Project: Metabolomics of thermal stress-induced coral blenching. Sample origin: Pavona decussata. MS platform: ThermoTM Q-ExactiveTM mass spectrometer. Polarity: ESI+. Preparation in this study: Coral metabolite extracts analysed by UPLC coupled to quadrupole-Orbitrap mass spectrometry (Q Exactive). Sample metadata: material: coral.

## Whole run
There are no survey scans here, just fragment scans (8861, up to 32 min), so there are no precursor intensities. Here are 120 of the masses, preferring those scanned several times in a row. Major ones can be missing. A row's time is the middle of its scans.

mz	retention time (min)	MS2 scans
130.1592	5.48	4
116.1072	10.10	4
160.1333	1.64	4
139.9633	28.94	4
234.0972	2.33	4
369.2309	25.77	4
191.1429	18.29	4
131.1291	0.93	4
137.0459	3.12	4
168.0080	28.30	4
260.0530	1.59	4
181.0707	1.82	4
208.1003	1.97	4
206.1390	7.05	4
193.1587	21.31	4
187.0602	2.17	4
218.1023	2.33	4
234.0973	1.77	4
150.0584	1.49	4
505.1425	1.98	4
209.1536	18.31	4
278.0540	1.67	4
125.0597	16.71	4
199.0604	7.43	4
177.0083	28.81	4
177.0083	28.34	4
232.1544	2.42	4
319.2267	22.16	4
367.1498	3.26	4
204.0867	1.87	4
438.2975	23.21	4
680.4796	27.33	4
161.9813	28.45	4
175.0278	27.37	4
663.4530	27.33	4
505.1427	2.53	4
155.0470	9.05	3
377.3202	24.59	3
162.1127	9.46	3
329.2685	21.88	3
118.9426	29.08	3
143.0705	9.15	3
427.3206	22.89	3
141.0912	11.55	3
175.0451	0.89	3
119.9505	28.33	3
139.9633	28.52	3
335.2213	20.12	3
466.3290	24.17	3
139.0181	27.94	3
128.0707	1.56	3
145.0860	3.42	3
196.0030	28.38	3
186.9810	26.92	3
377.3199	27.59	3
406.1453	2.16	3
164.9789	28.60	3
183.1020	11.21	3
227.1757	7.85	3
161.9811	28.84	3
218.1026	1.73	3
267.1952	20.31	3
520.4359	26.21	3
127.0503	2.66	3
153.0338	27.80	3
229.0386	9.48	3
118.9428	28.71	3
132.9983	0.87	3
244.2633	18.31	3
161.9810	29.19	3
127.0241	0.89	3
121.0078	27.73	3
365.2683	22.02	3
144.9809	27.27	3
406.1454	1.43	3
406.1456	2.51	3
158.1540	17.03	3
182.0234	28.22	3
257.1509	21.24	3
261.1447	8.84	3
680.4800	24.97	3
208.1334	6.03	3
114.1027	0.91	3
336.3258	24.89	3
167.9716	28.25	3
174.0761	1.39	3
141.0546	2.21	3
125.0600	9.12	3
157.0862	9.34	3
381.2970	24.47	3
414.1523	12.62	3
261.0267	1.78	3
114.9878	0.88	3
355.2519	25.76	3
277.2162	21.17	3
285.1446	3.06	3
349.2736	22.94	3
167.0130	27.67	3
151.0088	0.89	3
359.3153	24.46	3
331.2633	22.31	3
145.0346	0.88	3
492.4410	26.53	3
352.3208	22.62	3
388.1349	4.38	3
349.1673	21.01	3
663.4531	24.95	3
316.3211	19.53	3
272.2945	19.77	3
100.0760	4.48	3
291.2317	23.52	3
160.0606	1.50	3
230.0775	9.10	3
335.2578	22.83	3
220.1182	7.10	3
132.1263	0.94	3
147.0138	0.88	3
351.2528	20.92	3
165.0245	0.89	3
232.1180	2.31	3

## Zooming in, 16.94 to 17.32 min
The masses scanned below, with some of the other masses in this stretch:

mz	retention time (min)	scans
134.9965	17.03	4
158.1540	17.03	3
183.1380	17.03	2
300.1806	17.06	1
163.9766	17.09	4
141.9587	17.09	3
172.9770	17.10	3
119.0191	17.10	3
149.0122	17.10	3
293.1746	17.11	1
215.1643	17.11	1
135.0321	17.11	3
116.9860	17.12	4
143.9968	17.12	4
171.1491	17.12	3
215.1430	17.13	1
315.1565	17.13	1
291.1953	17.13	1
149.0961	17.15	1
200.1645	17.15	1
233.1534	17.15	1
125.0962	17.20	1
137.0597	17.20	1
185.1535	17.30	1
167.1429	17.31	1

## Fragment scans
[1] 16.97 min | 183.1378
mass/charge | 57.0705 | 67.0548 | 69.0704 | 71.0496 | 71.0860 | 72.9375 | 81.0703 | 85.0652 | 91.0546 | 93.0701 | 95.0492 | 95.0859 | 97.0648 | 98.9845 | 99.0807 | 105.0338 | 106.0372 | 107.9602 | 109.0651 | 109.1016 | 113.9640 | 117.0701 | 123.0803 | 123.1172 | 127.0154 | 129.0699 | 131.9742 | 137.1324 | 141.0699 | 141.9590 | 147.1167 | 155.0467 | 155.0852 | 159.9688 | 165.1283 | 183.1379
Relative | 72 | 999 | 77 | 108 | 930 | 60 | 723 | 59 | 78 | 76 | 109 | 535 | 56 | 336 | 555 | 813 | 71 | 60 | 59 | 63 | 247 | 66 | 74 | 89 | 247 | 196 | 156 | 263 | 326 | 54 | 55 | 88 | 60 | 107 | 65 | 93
The ion is C11H19O2+. Confidence 0.95.
Fragment ions: 57.0705 C4H9+; 67.0548 C5H7+; 69.0704 C5H9+; 71.0496 C4H7O+; 71.0860 C5H11+; 81.0703 C6H9+; 85.0652 C5H9O+ (loss of C6H10O); 91.0546 C7H7+; 93.0701 C7H9+ (loss of C4H10O2); 95.0492 C6H7O+ (loss of C5H12O); 95.0859 C7H11+ (loss of C4H8O2); 97.0648 C6H9O+ (loss of C5H10O); 99.0807 C6H11O+ (loss of C5H8O); 109.0651 C7H9O+ (loss of C4H10O); 109.1016 C8H13+ (loss of C3H6O2); 117.0701 C9H9+; 123.0803 C8H11O+ (loss of C3H8O); 123.1172 C9H15+ (loss of C2H4O2); 137.1324 C10H17+ (loss of CH2O2); 147.1167 C11H15+ (loss of 2 H2O); 165.1283 C11H17O+ (loss of H2O); 183.1379 precursor

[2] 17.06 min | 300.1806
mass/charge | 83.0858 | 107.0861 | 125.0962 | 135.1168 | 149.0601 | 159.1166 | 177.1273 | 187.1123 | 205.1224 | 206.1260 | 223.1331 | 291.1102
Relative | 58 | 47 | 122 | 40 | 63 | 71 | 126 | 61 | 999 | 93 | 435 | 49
The ion is C15H26NO5+. Confidence 1.00.
Fragment ions: 83.0858 C6H11+; 107.0861 C8H11+; 125.0962 C8H13O+; 135.1168 C10H15+; 149.0601 C9H9O2+; 159.1166 C12H15+; 177.1273 C12H17O+; 187.1123 C13H15O+; 205.1224 C13H17O2+; 223.1331 C13H19O3+ (loss of C2H7NO2)

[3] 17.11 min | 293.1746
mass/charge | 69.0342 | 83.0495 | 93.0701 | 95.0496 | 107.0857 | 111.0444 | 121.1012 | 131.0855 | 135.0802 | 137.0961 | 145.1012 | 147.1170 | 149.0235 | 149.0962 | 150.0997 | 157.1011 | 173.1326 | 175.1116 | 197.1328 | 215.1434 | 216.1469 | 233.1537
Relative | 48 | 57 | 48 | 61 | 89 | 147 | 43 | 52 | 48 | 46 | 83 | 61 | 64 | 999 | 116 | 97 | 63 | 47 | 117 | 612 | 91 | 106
The ion is C17H25O4+. Confidence 0.99.
Fragment ions: 69.0342 C4H5O+; 83.0495 C5H7O+; 93.0701 C7H9+; 95.0496 C6H7O+; 107.0857 C8H11+; 111.0444 C6H7O2+; 121.1012 C9H13+; 131.0855 C10H11+; 135.0802 C9H11O+; 137.0961 C9H13O+; 145.1012 C11H13+; 147.1170 C11H15+; 149.0235 C8H5O3+; 149.0962 C10H13O+; 157.1011 C12H13+; 173.1326 C13H17+; 175.1116 C12H15O+; 197.1328 C15H17+; 215.1434 C15H19O+ (loss of C2H6O3); 233.1537 C15H21O2+ (loss of C2H4O2)

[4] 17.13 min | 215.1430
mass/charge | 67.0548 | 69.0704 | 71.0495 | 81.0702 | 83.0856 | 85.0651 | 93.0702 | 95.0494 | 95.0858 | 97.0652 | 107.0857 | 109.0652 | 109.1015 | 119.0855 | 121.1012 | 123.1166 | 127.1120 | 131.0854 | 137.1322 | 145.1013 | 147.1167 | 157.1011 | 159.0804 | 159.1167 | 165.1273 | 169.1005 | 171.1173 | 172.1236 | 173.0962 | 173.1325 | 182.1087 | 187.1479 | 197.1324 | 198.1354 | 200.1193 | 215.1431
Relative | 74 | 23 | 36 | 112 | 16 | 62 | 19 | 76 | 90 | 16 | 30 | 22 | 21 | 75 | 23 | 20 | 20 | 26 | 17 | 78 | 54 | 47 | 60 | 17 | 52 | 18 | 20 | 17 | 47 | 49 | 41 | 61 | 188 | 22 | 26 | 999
The ion is C15H19O+. Confidence 1.00.
Fragment ions: 67.0548 C5H7+; 69.0704 C5H9+; 71.0495 C4H7O+; 81.0702 C6H9+; 83.0856 C6H11+; 85.0651 C5H9O+; 93.0702 C7H9+; 95.0494 C6H7O+; 95.0858 C7H11+; 97.0652 C6H9O+; 107.0857 C8H11+; 109.0652 C7H9O+; 109.1015 C8H13+; 119.0855 C9H11+ (loss of C6H8O); 121.1012 C9H13+ (loss of C6H6O); 123.1166 C9H15+ (loss of C6H4O); 127.1120 C8H15O+ (loss of C7H4); 131.0854 C10H11+ (loss of C5H8O); 145.1013 C11H13+ (loss of C4H6O); 147.1167 C11H15+ (loss of C4H4O); 157.1011 C12H13+ (loss of C3H6O); 159.0804 C11H11O+ (loss of C4H8); 159.1167 C12H15+ (loss of C3H4O); 165.1273 C11H17O+ (loss of C4H2); 171.1173 C13H15+ (loss of C2H4O); 173.0962 C12H13O+ (loss of C3H6); 173.1325 C13H17+ (loss of C2H2O); 182.1087 C14H14+•; 187.1479 C14H19+ (loss of CO); 197.1324 C15H17+ (loss of H2O); 200.1193 C14H16O+•; 215.1431 precursor

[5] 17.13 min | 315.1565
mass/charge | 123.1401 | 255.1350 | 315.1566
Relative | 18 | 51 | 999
The ion is C17H24NaO4+. This ion alone may not settle the call. Confidence 0.97.
Fragment ions: 255.1350 C15H20NaO2+ (loss of C2H4O2); 315.1566 precursor

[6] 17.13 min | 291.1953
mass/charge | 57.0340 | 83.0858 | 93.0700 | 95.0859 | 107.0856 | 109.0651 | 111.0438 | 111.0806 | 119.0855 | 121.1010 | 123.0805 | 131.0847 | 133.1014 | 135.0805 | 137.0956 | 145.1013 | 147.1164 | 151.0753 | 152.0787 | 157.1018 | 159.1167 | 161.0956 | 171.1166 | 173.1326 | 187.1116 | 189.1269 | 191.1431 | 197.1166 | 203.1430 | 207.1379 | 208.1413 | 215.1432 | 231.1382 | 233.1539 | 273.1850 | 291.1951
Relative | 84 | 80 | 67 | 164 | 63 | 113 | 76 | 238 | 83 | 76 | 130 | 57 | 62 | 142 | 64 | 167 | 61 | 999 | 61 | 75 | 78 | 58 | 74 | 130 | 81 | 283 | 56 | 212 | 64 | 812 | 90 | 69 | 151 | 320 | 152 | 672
The ion is C18H27O3+. Confidence 0.99.
Fragment ions: 57.0340 C3H5O+; 83.0858 C6H11+; 93.0700 C7H9+; 95.0859 C7H11+; 107.0856 C8H11+; 109.0651 C7H9O+; 111.0438 C6H7O2+; 111.0806 C7H11O+; 119.0855 C9H11+; 121.1010 C9H13+; 123.0805 C8H11O+; 133.1014 C10H13+; 135.0805 C9H11O+; 137.0956 C9H13O+; 145.1013 C11H13+; 147.1164 C11H15+; 151.0753 C9H11O2+; 157.1018 C12H13+; 159.1167 C12H15+; 161.0956 C11H13O+; 171.1166 C13H15+; 173.1326 C13H17+; 187.1116 C13H15O+; 189.1269 C13H17O+; 191.1431 C13H19O+; 203.1430 C14H19O+ (loss of C4H8O2); 207.1379 C13H19O2+ (loss of C5H8O); 215.1432 C15H19O+ (loss of C3H8O2); 231.1382 C15H19O2+ (loss of C3H8O); 233.1539 C15H21O2+ (loss of C3H6O); 273.1850 C18H25O2+ (loss of H2O); 291.1951 precursor

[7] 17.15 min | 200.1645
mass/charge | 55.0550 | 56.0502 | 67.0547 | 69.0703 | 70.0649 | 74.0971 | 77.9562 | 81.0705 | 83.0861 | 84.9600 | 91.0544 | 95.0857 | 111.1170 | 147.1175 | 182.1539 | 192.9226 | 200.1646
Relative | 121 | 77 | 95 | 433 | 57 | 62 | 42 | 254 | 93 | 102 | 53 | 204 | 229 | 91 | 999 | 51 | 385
Likely formula C11H21NO2 ([M+H]+, ion C11H22NO2+). Confidence 0.72.
Ranked candidates: 11-iminoundecanoic acid, N=CCCCCCCCCCC(=O)O as [M+H]+, p=25%; 11-amino-10-hydroxyundecanoic acid, NCC(O)CCCCCCCCC(=O)O as [M+H-H2O]+, p=8%; not listed, p=67%
Fragment ions: 55.0550 C4H7+; 56.0502 C3H6N+; 67.0547 C5H7+; 69.0703 C5H9+; 70.0649 C4H8N+; 74.0971 C4H12N+; 81.0705 C6H9+; 83.0861 C6H11+; 91.0544 C7H7+; 95.0857 C7H11+; 111.1170 C8H15+ (loss of C3H7NO2); 147.1175 C11H15+ (loss of 2 H2O + NH3); 182.1539 C11H20NO+ (loss of H2O); 200.1646 precursor

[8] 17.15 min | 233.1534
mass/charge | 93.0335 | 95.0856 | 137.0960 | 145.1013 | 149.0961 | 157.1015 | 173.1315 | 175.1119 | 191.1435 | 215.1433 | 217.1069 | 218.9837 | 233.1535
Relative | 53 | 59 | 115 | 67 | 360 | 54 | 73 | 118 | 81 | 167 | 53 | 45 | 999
The ion is C15H21O2+. Confidence 1.00.
Fragment ions: 93.0335 C6H5O+; 95.0856 C7H11+; 137.0960 C9H13O+ (loss of C6H8O); 145.1013 C11H13+ (loss of C4H8O2); 149.0961 C10H13O+ (loss of C5H8O); 157.1015 C12H13+ (loss of C3H8O2); 175.1119 C12H15O+ (loss of C3H6O); 191.1435 C13H19O+ (loss of C2H2O); 215.1433 C15H19O+ (loss of H2O); 233.1535 precursor

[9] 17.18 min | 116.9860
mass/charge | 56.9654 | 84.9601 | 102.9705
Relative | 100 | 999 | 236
Likely inorganic or metal-containing ion. Confidence 0.80.

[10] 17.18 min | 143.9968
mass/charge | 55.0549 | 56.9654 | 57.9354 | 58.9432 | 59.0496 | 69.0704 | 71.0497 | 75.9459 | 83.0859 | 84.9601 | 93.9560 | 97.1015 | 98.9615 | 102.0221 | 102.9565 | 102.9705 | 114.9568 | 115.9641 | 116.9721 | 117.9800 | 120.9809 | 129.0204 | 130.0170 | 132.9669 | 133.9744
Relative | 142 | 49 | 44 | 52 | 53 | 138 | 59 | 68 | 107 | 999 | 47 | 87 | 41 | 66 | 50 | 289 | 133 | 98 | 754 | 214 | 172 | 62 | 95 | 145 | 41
Likely inorganic or metal-containing ion. Confidence 0.80.

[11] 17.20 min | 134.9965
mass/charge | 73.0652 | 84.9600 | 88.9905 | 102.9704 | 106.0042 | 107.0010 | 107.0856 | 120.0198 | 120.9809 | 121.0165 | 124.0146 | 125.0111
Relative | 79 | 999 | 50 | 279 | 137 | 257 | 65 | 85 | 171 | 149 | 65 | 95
Likely metal adduct ion. Confidence 0.83.

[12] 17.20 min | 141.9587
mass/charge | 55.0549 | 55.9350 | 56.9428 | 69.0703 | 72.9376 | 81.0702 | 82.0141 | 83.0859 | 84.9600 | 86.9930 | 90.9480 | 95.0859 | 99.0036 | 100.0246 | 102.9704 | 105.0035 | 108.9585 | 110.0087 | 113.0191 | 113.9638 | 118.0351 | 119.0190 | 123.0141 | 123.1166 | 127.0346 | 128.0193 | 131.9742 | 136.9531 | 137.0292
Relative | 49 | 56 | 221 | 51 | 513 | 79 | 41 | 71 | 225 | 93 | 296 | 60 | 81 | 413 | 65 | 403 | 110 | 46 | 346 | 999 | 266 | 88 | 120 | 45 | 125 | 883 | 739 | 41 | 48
Likely iron adduct ion: FeC3H4NO2+. Confidence 0.93.

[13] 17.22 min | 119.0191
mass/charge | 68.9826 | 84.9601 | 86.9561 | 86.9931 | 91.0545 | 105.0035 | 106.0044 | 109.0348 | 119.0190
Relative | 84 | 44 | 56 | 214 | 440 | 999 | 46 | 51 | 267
Likely magnesium adduct ion: MgC2H7O4+. Confidence 0.97.

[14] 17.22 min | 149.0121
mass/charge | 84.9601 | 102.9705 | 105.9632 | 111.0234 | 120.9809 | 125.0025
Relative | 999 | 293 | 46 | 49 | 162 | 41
Likely calcium adduct ion: CaC3H9O4+. Confidence 0.72.

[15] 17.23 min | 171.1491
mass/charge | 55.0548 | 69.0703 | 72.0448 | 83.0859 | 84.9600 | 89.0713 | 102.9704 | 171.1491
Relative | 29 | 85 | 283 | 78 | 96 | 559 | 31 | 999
[M+H]+ of C9H18N2O; best candidate, uncertain: 3-Cyclohexyl-1,1-dimethylurea, CN(C)C(=O)NC1CCCCC1. Confidence 0.62.
Ranked candidates for C9H18N2O [M+H]+: 3-Cyclohexyl-1,1-dimethylurea, CN(C)C(=O)NC1CCCCC1, p=62%; not listed, p=38%
Fragment ions: 55.0548 C4H7+; 69.0703 C5H9+; 72.0448 C3H6NO+ (loss of C6H13N); 83.0859 C6H11+ (loss of C3H8N2O); 89.0713 C3H9N2O+ (loss of C6H10); 171.1491 precursor

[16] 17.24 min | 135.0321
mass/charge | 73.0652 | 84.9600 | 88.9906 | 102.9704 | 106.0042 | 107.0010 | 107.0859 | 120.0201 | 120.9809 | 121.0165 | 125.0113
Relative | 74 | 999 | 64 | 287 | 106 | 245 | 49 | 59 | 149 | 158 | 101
Likely magnesium adduct ion: MgC3H11O2S+. Confidence 0.85.

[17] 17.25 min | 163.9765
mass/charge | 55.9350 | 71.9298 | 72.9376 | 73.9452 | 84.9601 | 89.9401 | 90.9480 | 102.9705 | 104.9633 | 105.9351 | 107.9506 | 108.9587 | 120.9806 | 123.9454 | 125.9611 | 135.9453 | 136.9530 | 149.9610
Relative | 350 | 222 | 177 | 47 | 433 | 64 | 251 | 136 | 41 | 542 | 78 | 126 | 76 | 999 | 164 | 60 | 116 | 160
Likely inorganic or metal-containing ion. Confidence 0.80.

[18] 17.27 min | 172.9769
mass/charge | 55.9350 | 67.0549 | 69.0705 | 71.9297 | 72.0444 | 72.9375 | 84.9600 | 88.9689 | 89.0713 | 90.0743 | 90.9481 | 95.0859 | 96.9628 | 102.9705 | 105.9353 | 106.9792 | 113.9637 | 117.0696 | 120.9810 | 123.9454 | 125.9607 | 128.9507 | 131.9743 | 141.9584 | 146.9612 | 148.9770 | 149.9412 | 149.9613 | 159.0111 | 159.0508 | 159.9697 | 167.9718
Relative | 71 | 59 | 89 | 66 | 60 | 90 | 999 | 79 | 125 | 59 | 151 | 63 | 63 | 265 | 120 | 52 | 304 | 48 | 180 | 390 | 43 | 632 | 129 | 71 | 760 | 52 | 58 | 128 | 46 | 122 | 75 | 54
Likely inorganic or metal-containing ion. Confidence 0.80.

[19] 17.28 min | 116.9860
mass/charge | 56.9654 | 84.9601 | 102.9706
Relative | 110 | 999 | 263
Likely inorganic or metal-containing ion. Confidence 0.80.

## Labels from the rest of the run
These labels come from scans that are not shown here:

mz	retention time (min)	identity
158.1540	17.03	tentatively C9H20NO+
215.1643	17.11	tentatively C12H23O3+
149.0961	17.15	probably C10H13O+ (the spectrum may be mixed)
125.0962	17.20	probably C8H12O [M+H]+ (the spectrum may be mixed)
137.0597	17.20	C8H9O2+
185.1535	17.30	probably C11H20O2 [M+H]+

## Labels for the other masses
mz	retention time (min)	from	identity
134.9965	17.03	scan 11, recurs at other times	probably a metal adduct ion (perhaps background, or a peak's tail)
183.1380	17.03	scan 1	C11H19O2+
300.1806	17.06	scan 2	C15H26NO5+
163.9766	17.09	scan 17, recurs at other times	probably an inorganic or metal-containing ion (perhaps background, or a peak's tail)
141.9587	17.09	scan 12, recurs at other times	probably an iron adduct ion (perhaps background, or a peak's tail)
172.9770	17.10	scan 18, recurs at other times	probably an inorganic or metal-containing ion (perhaps background, or a peak's tail)
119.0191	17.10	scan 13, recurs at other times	probably a magnesium adduct ion (perhaps background, or a peak's tail)
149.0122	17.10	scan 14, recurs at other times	probably a calcium adduct ion (perhaps background, or a peak's tail)
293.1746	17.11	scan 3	C17H25O4+
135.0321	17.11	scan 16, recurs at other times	probably a magnesium adduct ion (perhaps background, or a peak's tail)
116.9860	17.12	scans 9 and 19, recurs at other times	probably an inorganic or metal-containing ion (perhaps background, or a peak's tail)
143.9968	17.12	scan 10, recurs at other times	probably an inorganic or metal-containing ion (perhaps background, or a peak's tail)
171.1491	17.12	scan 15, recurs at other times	tentatively 3-Cyclohexyl-1,1-dimethylurea, C9H18N2O [M+H]+ (perhaps background, or a peak's tail)
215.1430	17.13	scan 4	C15H19O+
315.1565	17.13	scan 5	probably C17H24NaO4+
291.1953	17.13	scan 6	C18H27O3+
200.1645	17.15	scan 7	probably C11H21NO2 [M+H]+
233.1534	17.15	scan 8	C15H21O2+
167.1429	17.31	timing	probably [M+H-H2O]+ of the molecule that gives 185.1535 (C11H20O2)

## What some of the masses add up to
- At 17.30 min, 2 masses probably come from one molecule, C11H20O2: 185.1535 [M+H]+ and 167.1429 [M+H-H2O]+.